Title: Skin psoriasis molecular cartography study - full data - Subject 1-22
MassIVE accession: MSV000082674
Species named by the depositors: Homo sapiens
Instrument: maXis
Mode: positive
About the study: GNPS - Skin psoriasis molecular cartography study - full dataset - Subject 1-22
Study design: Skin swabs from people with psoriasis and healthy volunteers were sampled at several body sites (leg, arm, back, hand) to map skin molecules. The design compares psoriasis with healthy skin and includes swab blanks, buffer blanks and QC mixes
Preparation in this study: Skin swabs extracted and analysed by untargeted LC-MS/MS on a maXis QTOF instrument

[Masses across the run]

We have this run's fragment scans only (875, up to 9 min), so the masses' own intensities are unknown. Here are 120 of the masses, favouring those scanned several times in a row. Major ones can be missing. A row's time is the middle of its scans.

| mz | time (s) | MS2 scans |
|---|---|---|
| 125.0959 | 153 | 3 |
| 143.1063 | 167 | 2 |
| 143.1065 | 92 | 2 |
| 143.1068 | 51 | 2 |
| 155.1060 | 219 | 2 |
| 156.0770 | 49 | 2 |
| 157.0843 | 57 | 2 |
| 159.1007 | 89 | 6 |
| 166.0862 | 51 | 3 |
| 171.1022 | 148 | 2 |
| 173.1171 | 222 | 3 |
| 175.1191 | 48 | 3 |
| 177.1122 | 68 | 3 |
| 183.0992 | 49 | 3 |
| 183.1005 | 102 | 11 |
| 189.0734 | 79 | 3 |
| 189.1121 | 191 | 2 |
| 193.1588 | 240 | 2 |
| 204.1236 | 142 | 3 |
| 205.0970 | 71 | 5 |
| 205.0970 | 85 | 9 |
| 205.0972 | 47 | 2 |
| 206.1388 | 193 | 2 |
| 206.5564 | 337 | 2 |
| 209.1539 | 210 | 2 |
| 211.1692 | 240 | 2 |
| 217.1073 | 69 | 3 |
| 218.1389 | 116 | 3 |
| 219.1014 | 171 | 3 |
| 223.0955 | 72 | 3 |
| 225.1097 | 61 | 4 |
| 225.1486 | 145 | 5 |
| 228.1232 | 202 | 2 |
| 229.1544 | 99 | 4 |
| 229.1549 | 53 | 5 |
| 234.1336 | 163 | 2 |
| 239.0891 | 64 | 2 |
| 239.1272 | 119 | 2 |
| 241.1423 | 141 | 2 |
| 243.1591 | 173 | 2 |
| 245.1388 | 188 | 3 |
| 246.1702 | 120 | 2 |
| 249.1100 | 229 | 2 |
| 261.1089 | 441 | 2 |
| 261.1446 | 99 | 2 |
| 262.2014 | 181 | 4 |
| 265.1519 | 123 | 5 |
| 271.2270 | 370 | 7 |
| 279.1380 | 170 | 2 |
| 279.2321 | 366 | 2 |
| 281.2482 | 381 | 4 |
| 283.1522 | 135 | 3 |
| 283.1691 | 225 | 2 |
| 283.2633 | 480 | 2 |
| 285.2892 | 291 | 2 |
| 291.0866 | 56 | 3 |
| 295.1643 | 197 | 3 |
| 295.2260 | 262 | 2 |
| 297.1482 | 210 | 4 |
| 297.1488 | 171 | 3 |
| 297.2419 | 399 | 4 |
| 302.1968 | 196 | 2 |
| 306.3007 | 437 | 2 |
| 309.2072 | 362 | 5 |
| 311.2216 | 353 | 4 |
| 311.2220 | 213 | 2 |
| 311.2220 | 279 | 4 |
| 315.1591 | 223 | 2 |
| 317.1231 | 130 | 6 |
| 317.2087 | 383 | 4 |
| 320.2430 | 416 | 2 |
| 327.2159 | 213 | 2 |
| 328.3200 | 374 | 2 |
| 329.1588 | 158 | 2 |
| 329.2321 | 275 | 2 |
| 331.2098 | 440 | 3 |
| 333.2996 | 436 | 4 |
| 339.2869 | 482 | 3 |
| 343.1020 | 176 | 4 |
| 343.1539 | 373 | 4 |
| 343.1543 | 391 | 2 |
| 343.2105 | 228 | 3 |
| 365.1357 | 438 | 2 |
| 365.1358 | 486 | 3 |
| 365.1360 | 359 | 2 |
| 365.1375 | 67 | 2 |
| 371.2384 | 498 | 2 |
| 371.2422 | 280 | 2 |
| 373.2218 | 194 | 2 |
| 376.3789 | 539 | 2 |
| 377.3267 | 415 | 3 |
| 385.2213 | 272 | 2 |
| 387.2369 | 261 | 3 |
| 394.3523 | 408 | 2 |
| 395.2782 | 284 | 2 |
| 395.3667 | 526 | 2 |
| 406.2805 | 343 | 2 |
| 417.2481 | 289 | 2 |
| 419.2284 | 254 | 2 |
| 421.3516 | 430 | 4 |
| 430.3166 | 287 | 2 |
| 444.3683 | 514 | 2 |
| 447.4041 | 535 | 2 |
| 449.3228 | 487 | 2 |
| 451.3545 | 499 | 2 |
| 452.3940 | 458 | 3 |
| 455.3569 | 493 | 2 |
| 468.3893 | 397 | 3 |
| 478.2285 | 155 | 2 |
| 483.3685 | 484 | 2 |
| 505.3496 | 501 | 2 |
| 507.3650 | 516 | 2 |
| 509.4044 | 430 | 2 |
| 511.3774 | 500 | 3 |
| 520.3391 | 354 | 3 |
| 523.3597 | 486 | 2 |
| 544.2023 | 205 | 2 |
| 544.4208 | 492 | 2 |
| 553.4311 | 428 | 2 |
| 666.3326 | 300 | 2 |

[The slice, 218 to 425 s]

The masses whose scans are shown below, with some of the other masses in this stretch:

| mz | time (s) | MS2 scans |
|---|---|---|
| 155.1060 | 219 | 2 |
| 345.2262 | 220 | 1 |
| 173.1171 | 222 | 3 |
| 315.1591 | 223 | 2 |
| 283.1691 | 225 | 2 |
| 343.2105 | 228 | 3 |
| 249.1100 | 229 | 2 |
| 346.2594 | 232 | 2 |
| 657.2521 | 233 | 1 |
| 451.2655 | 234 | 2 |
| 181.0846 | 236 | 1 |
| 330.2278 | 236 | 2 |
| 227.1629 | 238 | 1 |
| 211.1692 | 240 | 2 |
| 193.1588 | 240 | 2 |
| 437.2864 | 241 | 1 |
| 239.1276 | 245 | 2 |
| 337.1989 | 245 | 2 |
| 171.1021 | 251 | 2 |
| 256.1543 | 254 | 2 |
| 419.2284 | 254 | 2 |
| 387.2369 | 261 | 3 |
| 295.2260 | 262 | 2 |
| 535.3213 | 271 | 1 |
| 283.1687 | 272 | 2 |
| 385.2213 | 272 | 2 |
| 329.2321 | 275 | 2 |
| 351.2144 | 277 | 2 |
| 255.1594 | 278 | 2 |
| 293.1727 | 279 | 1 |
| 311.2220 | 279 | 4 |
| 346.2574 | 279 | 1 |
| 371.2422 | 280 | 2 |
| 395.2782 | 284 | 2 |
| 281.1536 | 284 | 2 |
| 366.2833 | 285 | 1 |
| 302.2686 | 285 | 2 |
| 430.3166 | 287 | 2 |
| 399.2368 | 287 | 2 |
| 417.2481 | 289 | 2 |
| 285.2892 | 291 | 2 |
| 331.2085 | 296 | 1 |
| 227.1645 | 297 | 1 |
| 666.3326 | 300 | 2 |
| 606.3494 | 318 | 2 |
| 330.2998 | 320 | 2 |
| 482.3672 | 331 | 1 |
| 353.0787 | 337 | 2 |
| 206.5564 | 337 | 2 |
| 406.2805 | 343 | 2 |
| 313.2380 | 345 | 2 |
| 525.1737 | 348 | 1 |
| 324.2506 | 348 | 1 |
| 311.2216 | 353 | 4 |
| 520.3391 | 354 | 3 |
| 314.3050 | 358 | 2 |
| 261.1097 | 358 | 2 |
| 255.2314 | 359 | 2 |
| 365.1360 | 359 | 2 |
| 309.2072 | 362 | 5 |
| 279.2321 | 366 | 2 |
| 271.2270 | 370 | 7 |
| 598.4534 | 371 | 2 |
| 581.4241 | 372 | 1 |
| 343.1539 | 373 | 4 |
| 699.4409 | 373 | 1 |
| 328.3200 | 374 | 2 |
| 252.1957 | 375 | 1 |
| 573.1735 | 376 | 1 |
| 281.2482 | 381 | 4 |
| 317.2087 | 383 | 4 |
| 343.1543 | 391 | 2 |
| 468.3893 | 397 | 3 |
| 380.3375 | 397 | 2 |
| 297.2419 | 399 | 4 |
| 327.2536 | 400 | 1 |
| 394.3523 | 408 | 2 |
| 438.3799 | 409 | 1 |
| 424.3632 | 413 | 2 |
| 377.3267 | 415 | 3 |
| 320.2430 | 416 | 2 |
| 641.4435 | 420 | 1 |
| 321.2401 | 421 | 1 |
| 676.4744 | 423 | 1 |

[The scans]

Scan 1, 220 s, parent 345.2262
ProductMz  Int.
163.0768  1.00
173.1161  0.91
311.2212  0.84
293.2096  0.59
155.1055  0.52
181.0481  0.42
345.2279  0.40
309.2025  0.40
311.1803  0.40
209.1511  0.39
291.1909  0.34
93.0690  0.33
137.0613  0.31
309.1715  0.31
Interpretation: Ion formula probably C18H33O6+. Another ion of the same compound would help confirm this.

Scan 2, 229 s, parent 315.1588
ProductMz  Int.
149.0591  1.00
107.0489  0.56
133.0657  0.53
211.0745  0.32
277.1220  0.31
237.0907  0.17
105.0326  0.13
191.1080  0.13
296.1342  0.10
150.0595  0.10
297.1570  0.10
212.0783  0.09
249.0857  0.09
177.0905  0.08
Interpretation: [M+H]+ of C19H22O4; probably Platyphyllonol, O=C(CCc1ccc(O)cc1)CC(O)CCc1ccc(O)cc1 or a near isomer. (p = 0.72).
Fragment ions:
105.0326 = C7H5O+
107.0489 = C7H7O+
133.0657 = C9H9O+
149.0591 = C9H9O2+
177.0905 = C11H13O2+
211.0745 = C14H11O2+
237.0907 = C16H13O2+
Chance of each structure for C19H22O4 [M+H]+:
15% Platyphyllonol, O=C(CCc1ccc(O)cc1)CC(O)CCc1ccc(O)cc1
5% Oc1ccc(C=CCCC(O)CCc2ccc(O)c(O)c2)cc1
80% not listed

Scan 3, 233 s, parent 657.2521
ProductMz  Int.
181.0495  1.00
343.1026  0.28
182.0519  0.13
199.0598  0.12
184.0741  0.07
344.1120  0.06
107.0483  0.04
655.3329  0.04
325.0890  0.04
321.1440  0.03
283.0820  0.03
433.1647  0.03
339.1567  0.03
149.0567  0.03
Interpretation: Ion C34H41O13+, likely [M+H]+ of C34H40O13; structure open. (p = 0.79).
Fragment ions:
107.0483 = C7H7O+
181.0495 = C9H9O4+
199.0598 = C9H11O5+
343.1026 = C15H19O9+
Chance of each structure for C34H40O13 [M+H]+:
12% COc1cc(C(=O)OCC2OC(OC(CCc3ccc(O)cc3)CC(=O)CCc3ccc(O)cc3)C(O)C(O)C2O)cc(OC)c1O (in silico)
88% not listed

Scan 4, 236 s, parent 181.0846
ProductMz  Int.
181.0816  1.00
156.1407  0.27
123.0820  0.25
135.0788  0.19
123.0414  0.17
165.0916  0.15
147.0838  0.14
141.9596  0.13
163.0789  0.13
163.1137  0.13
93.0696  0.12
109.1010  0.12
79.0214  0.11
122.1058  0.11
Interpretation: Losses from the precursor: CH2O2 to 135.0788. Fragments with one fitting formula: 109.1010 C8H13+, 93.0696 C7H9+.

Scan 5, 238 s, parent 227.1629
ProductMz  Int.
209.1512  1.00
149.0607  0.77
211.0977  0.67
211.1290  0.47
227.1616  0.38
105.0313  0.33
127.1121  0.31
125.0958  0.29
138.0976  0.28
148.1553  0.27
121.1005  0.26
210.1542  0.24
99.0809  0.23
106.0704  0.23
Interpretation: Ion formula probably C13H23O3+. A better scan would help confirm this. Much of the strong signal is not assigned to this ion.

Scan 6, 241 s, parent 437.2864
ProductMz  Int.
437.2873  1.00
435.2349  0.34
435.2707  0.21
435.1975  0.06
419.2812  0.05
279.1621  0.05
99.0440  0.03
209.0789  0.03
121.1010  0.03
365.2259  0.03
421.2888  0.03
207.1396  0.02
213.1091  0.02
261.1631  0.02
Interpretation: Fragments with one fitting formula: 121.1010 C9H13+.

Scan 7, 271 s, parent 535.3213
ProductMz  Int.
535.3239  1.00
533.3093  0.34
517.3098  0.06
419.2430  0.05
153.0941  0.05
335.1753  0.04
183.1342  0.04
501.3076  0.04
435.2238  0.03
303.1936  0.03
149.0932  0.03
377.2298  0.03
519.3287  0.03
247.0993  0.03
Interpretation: Losses from the precursor: H2O to 517.3098.

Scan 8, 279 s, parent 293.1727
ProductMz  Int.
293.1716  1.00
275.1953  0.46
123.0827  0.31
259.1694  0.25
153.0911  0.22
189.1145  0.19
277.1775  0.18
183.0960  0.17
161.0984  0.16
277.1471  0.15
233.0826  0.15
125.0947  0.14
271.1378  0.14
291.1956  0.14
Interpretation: No confident match or formula.

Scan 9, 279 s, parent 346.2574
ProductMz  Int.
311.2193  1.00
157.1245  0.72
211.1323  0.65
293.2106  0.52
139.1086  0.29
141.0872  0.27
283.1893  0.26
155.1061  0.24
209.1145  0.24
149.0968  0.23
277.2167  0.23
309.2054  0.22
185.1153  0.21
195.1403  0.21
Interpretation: Losses from the precursor: H2O + NH3 to 311.2193.

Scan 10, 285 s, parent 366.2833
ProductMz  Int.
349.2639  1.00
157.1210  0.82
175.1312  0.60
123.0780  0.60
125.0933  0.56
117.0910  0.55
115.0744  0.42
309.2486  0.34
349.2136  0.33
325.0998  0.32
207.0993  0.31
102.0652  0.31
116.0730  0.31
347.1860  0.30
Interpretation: Composition C18H40NO6+; not identified further. A better scan would help confirm this.

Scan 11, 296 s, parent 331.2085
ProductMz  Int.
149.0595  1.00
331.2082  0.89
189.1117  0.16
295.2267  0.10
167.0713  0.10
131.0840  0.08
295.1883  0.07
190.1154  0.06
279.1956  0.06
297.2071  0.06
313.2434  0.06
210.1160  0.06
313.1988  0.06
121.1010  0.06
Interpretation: Ion formula probably C17H31O6+. A better scan would help confirm this. (p = 0.57).
Fragment ions:
121.1010 = C9H13+
149.0595 = C9H9O2+
167.0713 = C9H11O3+
189.1117 = C9H17O4+
295.1883 = C17H27O4+
313.1988 = C17H29O5+
331.2082 = C17H31O6+ (precursor)

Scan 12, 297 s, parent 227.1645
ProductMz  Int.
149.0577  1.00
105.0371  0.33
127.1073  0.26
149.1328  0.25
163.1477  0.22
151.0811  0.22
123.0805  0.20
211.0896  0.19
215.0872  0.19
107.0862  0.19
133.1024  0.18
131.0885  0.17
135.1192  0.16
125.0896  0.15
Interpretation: Ion formula probably C13H23O3+. Much of the strong signal is not assigned to this ion.

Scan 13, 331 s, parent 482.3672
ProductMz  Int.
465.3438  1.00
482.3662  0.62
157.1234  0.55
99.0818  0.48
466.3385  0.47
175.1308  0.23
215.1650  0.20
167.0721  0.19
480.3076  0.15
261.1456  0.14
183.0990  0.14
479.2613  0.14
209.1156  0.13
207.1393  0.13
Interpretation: Composition C24H52NO8+; not identified further. A better scan would help confirm this.

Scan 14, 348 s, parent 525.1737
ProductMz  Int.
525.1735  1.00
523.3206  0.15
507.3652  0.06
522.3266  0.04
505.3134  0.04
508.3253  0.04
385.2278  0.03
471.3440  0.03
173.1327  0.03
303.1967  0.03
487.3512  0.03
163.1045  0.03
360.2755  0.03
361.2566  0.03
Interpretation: Fragments with one fitting formula: 173.1327 C13H17+.

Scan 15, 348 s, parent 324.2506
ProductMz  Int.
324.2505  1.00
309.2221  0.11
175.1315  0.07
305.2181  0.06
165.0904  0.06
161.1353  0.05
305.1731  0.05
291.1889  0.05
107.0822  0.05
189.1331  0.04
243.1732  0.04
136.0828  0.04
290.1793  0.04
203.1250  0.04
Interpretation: Composition C17H35NNaO3+; not identified further. Another ion of the same compound would help confirm this.

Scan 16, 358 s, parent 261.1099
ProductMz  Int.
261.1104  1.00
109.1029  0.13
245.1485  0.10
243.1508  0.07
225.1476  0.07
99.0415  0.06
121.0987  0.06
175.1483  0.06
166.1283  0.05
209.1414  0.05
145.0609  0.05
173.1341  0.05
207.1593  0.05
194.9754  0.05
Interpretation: Ion formula probably C13H18NaO4+. Another ion of the same compound would help confirm this.

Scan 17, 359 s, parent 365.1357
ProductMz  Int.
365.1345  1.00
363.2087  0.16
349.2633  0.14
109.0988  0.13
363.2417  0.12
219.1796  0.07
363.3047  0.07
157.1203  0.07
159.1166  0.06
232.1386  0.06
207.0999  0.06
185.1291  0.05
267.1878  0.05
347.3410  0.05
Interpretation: Ion formula probably C20H22NaO5+. Another ion of the same compound would help confirm this.

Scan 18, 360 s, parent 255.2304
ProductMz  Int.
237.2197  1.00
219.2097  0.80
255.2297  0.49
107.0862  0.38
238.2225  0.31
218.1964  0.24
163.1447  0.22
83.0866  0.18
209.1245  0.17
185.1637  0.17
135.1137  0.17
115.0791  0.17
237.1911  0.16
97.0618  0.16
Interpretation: Ion C16H31O2+, likely [M+H]+ of C16H30O2; structure open. Much of the strong signal is not assigned to this ion.

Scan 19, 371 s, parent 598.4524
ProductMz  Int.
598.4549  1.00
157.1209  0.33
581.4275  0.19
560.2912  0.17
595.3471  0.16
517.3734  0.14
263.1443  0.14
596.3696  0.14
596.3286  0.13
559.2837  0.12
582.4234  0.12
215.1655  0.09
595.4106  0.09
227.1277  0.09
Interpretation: Ion formula probably C30H64NO10+. Another ion of the same compound would help confirm this.

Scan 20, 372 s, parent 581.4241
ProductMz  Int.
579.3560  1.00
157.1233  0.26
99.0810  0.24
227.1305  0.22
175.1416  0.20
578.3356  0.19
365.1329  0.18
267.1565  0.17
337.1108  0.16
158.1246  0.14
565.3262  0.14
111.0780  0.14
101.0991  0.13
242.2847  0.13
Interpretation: Composition C30H61O10+; not identified further. A better scan would help confirm this. Much of the strong signal is not assigned to this ion.

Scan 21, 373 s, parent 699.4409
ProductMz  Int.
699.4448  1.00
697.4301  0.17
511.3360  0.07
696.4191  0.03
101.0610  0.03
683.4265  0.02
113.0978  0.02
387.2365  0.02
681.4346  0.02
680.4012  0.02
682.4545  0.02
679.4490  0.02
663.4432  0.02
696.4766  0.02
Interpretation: Formula candidates: C46H56FN4O+ 0.36; C43H57F2N4O2+ 0.13.

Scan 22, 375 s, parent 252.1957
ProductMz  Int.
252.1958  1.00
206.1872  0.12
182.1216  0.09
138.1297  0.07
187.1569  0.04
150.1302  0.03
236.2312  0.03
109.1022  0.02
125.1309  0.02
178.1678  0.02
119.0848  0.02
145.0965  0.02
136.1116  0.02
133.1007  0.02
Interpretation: Composition C15H26NO2+; not identified further.

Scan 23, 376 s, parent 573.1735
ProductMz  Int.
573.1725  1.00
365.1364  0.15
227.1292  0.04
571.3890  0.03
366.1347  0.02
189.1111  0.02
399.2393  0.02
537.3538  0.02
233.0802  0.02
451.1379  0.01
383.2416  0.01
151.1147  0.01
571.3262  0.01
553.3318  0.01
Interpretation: Ion C30H30NaO10+, likely [M+Na]+ of C30H30O10; structure open. Another ion of the same compound would help confirm this. (p = 0.92).
Fragment ions:
189.1111 = C9H17O4+
227.1292 = C12H19O4+
233.0802 = C13H13O4+
573.1725 = C30H30NaO10+ (precursor)

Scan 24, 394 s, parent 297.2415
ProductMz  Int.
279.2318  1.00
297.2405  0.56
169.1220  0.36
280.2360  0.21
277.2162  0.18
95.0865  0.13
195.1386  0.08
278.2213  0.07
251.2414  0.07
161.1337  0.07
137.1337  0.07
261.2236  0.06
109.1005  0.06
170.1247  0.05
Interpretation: Composition C18H33O3+; not identified further. (p = 1.00).
Fragment ions:
95.0865 = C7H11+
109.1005 = C8H13+
169.1220 = C10H17O2+
195.1386 = C12H19O2+
279.2318 = C18H31O2+
297.2405 = C18H33O3+ (precursor)

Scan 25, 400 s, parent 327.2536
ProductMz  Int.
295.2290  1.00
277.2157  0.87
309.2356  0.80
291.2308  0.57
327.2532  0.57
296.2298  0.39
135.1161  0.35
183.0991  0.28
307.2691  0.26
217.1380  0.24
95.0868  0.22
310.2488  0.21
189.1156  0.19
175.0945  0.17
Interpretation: Ion formula probably C19H35O4+. Much of the strong signal is not assigned to this ion.

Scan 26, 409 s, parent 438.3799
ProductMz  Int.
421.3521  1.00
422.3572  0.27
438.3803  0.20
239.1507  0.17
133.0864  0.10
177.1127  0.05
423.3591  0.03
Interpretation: Ion C23H52NO6+, likely [M+NH4]+ of C23H48O6; structure open. (p = 0.97). Class: Organooxygen compounds.
Fragment ions:
421.3521 = C23H49O6+
438.3803 = C23H52NO6+ (precursor)
Chance of each structure for C23H48O6 [M+NH4]+:
37% 2-[2-[2-[2-(2-tridecoxyethoxy)ethoxy]ethoxy]ethoxy]ethanol, CCCCCCCCCCCCCOCCOCCOCCOCCOCCO
3% CCCCCCCCCCC(C)COCCOCCOCCOCCOCCO (in silico)
60% not listed

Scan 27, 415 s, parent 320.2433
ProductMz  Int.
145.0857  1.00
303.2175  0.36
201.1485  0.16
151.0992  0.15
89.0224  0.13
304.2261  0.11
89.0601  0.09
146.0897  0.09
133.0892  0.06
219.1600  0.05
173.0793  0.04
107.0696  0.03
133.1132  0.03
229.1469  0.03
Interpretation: Composition C16H34NO5+; not identified further. (p = 0.99).
Fragment ions:
89.0224 = C3H5O3+
89.0601 = C4H9O2+
145.0857 = C7H13O3+
151.0992 = C9H13NO+•
201.1485 = C11H21O3+
219.1600 = C11H23O4+
303.2175 = C16H31O5+

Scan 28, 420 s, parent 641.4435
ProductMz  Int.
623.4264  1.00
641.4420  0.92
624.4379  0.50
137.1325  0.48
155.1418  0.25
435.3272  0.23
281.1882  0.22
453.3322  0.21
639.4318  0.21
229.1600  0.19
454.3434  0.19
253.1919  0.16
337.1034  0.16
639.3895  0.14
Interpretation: Formula candidates: C39H61O7+ 0.17. Fragments with one fitting formula: 137.1325 C10H17+.

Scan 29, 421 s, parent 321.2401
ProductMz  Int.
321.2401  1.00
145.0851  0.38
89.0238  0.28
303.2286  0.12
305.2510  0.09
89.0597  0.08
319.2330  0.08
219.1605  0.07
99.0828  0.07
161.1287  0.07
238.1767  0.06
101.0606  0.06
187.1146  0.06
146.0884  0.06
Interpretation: Ion C18H34NaO3+, likely [M+Na]+ of C18H34O3; structure open. Another ion of the same compound would help confirm this. (p = 0.78).
Fragment ions:
89.0238 = C3H5O3+
101.0606 = C5H9O2+
145.0851 = C7H13O3+
303.2286 = C18H32NaO2+
321.2401 = C18H34NaO3+ (precursor)

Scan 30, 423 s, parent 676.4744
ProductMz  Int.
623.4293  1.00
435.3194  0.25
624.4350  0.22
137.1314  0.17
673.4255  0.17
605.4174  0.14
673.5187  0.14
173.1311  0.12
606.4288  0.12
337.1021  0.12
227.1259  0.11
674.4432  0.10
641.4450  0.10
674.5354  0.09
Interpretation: Formula candidates: C39H66NO8+ 0.12.

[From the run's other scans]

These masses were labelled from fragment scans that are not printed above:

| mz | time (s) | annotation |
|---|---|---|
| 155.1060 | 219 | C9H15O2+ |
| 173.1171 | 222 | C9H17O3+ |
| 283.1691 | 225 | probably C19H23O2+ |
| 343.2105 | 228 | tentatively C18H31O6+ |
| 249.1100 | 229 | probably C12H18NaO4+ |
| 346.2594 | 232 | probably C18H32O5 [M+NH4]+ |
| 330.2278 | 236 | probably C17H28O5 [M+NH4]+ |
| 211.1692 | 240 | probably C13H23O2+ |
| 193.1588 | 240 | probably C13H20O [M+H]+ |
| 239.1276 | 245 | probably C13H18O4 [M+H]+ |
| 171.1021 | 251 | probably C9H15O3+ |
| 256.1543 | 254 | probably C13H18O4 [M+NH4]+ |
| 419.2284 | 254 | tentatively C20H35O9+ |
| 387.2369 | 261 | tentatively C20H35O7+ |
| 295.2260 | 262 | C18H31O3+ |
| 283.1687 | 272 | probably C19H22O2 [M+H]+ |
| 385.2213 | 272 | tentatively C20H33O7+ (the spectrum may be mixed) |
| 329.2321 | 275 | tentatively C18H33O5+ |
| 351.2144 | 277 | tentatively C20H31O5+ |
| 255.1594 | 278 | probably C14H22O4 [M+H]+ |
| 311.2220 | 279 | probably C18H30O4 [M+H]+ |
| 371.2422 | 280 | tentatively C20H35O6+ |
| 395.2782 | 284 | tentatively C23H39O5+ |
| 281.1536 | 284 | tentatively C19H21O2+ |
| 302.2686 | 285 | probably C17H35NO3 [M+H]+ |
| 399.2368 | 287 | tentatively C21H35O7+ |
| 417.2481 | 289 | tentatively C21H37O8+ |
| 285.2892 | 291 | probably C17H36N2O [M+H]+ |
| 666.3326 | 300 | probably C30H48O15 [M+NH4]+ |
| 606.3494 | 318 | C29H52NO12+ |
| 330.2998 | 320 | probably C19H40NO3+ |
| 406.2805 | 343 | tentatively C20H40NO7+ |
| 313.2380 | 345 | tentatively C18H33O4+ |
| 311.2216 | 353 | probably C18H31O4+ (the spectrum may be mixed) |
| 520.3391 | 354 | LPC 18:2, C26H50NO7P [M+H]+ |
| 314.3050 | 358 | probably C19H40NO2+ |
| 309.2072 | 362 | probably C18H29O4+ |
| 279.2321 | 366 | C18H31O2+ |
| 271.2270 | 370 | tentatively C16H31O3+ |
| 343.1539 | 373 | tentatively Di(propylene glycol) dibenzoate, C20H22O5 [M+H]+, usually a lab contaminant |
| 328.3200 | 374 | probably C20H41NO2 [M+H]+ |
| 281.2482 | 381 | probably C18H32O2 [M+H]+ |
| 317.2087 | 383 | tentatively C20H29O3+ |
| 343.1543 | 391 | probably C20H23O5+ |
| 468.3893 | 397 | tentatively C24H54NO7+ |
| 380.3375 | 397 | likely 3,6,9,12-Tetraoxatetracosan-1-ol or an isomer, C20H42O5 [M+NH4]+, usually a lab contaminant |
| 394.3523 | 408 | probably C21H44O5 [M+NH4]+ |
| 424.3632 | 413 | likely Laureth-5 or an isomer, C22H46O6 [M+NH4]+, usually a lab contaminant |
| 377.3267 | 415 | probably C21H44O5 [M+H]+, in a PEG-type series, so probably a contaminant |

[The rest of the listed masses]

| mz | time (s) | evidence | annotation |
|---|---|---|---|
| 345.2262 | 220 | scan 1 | tentatively C18H33O6+ |
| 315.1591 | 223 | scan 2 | likely Platyphyllonol or an isomer, C19H22O4 [M+H]+ |
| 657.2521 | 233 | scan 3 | probably C34H40O13 [M+H]+ |
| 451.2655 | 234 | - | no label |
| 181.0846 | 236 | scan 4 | no label |
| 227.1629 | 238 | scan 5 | tentatively C13H23O3+ (the spectrum may be mixed) |
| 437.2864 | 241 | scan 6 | no label |
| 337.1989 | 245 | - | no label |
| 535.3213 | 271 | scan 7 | no label |
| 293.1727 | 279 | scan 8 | no label |
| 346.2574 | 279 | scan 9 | no label |
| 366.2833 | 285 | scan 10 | probably C18H40NO6+ |
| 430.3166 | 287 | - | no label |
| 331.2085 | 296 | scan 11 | tentatively C17H31O6+ |
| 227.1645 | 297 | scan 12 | tentatively C13H23O3+ (the spectrum may be mixed) |
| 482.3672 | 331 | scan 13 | probably C24H52NO8+ |
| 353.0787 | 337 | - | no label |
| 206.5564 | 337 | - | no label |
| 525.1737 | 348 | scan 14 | no label |
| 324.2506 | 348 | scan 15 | probably C17H35NNaO3+ |
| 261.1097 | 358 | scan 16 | tentatively C13H18NaO4+ |
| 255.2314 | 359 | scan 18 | probably C16H30O2 [M+H]+ (the spectrum may be mixed) |
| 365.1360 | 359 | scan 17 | tentatively C20H22NaO5+ |
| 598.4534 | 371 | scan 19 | tentatively C30H64NO10+ |
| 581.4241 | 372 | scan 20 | probably C30H61O10+ (the spectrum may be mixed) |
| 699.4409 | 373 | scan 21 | no label |
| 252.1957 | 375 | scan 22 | probably C15H26NO2+ |
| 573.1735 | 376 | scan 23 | probably C30H30O10 [M+Na]+ |
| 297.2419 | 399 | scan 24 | C18H33O3+ |
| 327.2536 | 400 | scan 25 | tentatively C19H35O4+ (the spectrum may be mixed) |
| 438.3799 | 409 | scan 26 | probably C23H48O6 [M+NH4]+ |
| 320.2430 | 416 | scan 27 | C16H34NO5+ |
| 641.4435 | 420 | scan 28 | no label |
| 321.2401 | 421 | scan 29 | probably C18H34O3 [M+Na]+ |
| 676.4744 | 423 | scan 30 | no label |